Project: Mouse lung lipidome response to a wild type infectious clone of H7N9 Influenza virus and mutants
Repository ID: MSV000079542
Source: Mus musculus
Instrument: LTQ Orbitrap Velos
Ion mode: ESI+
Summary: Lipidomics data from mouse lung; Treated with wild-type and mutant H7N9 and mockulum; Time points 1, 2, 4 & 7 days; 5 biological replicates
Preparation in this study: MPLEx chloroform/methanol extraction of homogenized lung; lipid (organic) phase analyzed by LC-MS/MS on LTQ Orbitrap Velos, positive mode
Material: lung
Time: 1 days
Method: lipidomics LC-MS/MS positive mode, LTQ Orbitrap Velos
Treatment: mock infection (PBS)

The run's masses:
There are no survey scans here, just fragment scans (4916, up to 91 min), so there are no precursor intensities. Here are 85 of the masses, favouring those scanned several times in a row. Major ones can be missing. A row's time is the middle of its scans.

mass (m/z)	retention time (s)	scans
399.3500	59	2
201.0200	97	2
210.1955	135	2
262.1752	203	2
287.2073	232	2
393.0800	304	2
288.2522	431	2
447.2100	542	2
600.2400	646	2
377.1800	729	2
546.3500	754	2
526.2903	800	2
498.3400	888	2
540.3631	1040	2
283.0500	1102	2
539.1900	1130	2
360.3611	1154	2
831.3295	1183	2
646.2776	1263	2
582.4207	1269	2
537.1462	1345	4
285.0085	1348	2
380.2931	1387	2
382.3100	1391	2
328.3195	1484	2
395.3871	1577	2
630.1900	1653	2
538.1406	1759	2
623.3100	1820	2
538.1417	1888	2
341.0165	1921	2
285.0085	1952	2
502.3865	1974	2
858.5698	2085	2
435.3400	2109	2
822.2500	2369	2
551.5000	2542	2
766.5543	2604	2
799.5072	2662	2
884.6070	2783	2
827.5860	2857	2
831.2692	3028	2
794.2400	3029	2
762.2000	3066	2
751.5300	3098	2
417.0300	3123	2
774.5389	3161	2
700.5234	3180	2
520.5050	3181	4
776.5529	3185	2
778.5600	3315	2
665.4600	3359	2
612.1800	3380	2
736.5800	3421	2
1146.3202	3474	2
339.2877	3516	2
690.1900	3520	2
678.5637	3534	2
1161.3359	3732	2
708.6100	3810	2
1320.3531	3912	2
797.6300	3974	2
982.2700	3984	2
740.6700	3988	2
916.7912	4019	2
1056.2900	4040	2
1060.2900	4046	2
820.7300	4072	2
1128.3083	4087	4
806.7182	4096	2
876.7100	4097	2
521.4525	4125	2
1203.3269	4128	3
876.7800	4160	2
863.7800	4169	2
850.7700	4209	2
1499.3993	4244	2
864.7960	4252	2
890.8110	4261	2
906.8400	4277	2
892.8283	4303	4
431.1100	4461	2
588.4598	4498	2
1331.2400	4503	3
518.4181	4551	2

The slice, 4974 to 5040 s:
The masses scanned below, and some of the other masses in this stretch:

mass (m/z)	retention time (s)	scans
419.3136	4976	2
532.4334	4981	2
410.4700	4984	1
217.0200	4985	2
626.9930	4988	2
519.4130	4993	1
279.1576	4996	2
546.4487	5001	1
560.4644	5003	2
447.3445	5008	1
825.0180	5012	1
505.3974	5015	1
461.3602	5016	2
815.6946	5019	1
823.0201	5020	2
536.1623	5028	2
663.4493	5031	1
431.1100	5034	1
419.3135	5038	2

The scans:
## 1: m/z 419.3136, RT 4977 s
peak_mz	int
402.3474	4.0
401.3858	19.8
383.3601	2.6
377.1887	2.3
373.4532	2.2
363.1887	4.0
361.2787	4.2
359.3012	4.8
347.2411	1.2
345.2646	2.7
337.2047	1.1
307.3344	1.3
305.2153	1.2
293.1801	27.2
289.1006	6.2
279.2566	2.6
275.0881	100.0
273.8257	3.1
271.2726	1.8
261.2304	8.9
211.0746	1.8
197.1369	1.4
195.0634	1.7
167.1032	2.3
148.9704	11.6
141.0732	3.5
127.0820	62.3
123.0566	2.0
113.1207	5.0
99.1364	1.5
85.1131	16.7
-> Tentative composition C26H43O4+. This scan alone may not settle the call. Much of the strong signal is not assigned to this ion.

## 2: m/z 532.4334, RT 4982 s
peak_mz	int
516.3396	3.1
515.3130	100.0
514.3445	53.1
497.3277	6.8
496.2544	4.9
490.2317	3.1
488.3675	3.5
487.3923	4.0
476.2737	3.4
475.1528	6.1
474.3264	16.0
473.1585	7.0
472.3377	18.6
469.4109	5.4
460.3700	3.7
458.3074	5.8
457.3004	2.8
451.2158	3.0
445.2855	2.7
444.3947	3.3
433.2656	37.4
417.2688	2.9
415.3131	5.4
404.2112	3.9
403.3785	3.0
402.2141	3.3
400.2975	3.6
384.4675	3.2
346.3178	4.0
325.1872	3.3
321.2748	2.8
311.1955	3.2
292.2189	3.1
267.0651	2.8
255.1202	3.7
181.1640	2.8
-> Tentative composition C33H58NO4+. This scan alone may not settle the call. Much of the strong signal is not assigned to this ion.

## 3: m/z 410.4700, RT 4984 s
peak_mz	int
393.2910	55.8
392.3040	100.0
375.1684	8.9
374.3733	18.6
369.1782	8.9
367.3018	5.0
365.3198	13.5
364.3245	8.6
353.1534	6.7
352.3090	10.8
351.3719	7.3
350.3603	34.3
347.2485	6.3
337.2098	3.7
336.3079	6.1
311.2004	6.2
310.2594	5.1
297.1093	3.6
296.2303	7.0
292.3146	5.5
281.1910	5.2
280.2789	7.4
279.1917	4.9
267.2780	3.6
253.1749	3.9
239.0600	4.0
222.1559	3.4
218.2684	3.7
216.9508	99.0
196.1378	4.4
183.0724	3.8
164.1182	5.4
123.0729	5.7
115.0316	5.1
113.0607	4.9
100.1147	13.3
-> Tentative composition C28H60N+. Much of the strong signal is not assigned to this ion.

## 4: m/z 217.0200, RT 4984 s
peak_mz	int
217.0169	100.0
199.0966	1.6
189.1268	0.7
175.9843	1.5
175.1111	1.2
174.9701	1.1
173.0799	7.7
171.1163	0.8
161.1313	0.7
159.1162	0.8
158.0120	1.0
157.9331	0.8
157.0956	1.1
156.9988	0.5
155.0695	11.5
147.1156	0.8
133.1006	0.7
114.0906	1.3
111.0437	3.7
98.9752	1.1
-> No formula scored well. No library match.

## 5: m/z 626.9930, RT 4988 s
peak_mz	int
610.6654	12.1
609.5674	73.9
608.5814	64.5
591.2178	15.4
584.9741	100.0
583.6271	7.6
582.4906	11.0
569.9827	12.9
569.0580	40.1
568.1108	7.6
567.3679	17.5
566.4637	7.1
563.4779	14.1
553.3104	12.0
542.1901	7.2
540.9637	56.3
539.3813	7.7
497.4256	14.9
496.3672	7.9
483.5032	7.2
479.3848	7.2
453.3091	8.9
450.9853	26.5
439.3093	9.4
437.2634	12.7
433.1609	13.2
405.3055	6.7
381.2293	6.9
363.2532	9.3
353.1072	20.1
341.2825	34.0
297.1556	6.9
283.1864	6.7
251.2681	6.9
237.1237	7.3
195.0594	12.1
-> Likely inorganic or metal-containing ion. This scan alone may not settle the call.

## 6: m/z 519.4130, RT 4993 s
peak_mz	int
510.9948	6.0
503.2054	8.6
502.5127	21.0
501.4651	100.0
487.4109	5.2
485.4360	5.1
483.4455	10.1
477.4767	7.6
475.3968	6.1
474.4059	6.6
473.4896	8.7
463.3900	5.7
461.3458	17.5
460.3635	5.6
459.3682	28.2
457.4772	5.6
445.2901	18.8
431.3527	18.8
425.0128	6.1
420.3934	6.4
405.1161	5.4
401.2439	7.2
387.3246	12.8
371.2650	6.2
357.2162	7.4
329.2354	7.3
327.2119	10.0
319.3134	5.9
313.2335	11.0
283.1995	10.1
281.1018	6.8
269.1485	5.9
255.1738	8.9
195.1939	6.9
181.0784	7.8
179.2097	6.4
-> Tentative composition C31H55N2O4+. This scan alone may not settle the call.

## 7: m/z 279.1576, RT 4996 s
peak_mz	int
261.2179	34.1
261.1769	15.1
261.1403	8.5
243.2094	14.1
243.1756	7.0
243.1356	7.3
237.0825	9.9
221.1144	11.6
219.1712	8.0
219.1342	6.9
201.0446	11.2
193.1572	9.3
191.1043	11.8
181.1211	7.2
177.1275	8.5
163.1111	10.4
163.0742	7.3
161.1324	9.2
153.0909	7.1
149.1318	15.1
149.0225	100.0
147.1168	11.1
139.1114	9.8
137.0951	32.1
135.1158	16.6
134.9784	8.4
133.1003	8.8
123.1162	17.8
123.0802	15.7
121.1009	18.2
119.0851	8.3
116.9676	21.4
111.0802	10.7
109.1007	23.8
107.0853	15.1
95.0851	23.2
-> Ion formula C16H23O4+; adduct and structure open.
Annotated peaks: 193.1572 = C13H21O+ loss of C3H2O3; 181.1211 = C11H17O2+ loss of C5H6O2; 177.1275 = C12H17O+; 163.1111 = C11H15O+; 163.0742 = C10H11O2+; 161.1324 = C12H17+; 153.0909 = C9H13O2+; 149.1318 = C11H17+; 149.0225 = C8H5O3+; 147.1168 = C11H15+; 139.1114 = C9H15O+; 137.0951 = C9H13O+; 135.1158 = C10H15+; 133.1003 = C10H13+; 123.1162 = C9H15+; 123.0802 = C8H11O+; 121.1009 = C9H13+; 119.0851 = C9H11+; 111.0802 = C7H11O+; 109.1007 = C8H13+; 107.0853 = C8H11+; 95.0851 = C7H11+

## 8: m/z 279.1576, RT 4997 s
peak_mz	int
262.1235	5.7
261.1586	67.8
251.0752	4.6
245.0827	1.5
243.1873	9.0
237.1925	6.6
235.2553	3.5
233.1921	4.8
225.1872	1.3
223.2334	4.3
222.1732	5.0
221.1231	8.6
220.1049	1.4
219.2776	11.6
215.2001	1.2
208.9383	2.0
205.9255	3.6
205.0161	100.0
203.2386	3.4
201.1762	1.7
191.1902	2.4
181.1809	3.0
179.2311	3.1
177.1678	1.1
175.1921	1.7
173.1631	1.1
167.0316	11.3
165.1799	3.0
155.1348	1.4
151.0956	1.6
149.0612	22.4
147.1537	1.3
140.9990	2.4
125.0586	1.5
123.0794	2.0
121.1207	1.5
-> Ion formula C16H23O4+; adduct and structure open. This scan alone may not settle the call. Much of the strong signal is not assigned to this ion.

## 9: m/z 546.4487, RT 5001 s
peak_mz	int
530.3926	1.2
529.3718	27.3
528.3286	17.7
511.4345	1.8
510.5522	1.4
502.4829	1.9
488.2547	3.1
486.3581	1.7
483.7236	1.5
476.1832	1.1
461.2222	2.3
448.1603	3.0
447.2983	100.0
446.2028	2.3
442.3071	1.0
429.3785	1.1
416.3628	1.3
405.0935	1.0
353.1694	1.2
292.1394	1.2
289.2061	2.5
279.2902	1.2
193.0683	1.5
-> Tentative composition C34H60NO4+. This scan alone may not settle the call. Much of the strong signal is not assigned to this ion.

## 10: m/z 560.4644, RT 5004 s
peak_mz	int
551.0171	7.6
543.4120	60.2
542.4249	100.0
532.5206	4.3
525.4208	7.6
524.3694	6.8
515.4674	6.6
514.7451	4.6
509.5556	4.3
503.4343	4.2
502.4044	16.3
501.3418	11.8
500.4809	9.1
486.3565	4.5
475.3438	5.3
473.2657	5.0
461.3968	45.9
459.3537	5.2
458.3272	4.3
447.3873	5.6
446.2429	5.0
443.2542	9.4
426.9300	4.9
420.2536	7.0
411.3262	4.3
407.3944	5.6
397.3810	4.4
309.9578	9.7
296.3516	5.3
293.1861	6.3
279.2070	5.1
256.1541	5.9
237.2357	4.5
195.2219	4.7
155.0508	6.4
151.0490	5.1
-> Tentative composition C35H62NO4+. This scan alone may not settle the call.

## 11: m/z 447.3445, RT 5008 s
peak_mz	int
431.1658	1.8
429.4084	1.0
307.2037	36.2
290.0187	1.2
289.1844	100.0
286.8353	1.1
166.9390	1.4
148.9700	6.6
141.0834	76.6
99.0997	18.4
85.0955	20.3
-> Tentative composition C28H47O4+. This scan alone may not settle the call. Much of the strong signal is not assigned to this ion.

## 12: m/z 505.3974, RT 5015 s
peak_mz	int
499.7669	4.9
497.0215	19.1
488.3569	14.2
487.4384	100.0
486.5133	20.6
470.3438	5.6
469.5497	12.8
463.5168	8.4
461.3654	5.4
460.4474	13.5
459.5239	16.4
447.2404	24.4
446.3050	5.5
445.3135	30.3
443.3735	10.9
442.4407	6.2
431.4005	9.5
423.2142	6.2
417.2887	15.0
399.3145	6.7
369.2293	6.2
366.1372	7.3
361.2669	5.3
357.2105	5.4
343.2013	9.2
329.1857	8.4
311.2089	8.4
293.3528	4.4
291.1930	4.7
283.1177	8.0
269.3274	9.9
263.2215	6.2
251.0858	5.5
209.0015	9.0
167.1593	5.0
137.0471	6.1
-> Tentative composition C30H53N2O4+. This scan alone may not settle the call. Much of the strong signal is not assigned to this ion.

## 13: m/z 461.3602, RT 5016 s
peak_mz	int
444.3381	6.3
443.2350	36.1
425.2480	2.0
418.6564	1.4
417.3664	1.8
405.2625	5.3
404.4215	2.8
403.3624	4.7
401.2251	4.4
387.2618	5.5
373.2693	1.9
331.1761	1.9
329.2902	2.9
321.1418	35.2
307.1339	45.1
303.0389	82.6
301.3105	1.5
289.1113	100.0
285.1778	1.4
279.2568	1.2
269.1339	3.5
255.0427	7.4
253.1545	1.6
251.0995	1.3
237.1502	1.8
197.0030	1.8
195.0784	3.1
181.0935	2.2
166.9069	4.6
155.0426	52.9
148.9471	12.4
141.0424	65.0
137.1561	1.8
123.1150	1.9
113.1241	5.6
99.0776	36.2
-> Ion formula C29H49O4+; adduct and structure open. This scan alone may not settle the call. Much of the strong signal is not assigned to this ion.

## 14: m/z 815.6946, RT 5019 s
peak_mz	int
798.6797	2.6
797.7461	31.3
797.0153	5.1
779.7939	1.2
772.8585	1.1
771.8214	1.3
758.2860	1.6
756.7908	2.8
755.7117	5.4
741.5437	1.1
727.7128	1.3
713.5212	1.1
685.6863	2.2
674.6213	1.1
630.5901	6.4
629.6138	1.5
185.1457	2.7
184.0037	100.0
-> Tentative composition C47H96N2O6P+. This scan alone may not settle the call.

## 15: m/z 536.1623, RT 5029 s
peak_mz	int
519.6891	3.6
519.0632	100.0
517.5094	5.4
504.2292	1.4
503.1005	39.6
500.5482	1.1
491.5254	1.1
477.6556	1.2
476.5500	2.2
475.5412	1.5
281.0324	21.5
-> Likely siloxane background ion. This scan alone may not settle the call.

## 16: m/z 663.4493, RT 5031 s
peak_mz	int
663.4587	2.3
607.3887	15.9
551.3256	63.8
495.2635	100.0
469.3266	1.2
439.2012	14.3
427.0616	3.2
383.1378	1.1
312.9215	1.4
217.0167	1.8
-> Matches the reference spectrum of Tris(2,4-di-tert-butylphenyl)phosphate. Formula C42H63O4P, ion [M+H]+, structure CC(C)(C)c1ccc(OP(=O)(Oc2ccc(C(C)(C)C)cc2C(C)(C)C)Oc2ccc(C(C)(C)C)cc2C(C)(C)C)c(C(C)(C)C)c1.
Annotated peaks: 663.4587 = precursor; 607.3887 = C38H56O4P+ loss of C4H8; 551.3256 = C34H48O4P+; 495.2635 = C30H40O4P+; 439.2012 = C26H32O4P+; 383.1378 = C22H24O4P+

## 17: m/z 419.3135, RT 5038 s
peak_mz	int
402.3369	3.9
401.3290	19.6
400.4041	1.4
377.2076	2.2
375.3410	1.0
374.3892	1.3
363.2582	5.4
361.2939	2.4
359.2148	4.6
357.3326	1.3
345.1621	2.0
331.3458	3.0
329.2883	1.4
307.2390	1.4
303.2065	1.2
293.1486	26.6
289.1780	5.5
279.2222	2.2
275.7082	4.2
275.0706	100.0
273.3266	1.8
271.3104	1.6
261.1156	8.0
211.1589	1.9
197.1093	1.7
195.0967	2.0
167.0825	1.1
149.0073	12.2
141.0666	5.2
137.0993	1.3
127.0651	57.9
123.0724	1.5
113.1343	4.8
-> Ion formula C26H43O4+; adduct and structure open. This scan alone may not settle the call. Much of the strong signal is not assigned to this ion.

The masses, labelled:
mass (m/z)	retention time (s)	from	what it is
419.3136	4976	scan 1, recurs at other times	tentatively C26H43O4+ (the spectrum may be mixed) (perhaps background, or a peak's tail)
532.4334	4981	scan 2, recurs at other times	tentatively C33H58NO4+ (the spectrum may be mixed) (perhaps background, or a peak's tail)
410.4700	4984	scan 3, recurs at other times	tentatively C28H60N+ (the spectrum may be mixed) (perhaps background, or a peak's tail)
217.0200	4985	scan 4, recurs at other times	no label (perhaps background, or a peak's tail)
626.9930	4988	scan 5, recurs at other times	probably an inorganic or metal-containing ion (perhaps background, or a peak's tail)
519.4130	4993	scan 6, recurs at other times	tentatively C31H55N2O4+ (perhaps background, or a peak's tail)
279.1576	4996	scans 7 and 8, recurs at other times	C16H23O4+ (perhaps background, or a peak's tail)
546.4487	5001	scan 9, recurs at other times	tentatively C34H60NO4+ (the spectrum may be mixed) (perhaps background, or a peak's tail)
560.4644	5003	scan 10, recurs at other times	tentatively C35H62NO4+ (perhaps background, or a peak's tail)
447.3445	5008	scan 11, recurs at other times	tentatively C28H47O4+ (the spectrum may be mixed) (perhaps background, or a peak's tail)
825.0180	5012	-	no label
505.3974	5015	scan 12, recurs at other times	tentatively C30H53N2O4+ (the spectrum may be mixed) (perhaps background, or a peak's tail)
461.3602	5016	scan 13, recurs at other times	probably C29H49O4+ (the spectrum may be mixed) (perhaps background, or a peak's tail)
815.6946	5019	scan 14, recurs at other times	tentatively C47H96N2O6P+ (perhaps background, or a peak's tail)
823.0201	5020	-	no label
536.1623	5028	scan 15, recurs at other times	probably a siloxane background ion (perhaps background, or a peak's tail)
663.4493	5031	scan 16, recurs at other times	putatively Tris(2,4-di-tert-butylphenyl)phosphate, C42H63O4P [M+H]+, usually a lab contaminant (perhaps background, or a peak's tail)
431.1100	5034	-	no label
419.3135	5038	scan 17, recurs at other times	probably C26H43O4+ (the spectrum may be mixed) (perhaps background, or a peak's tail)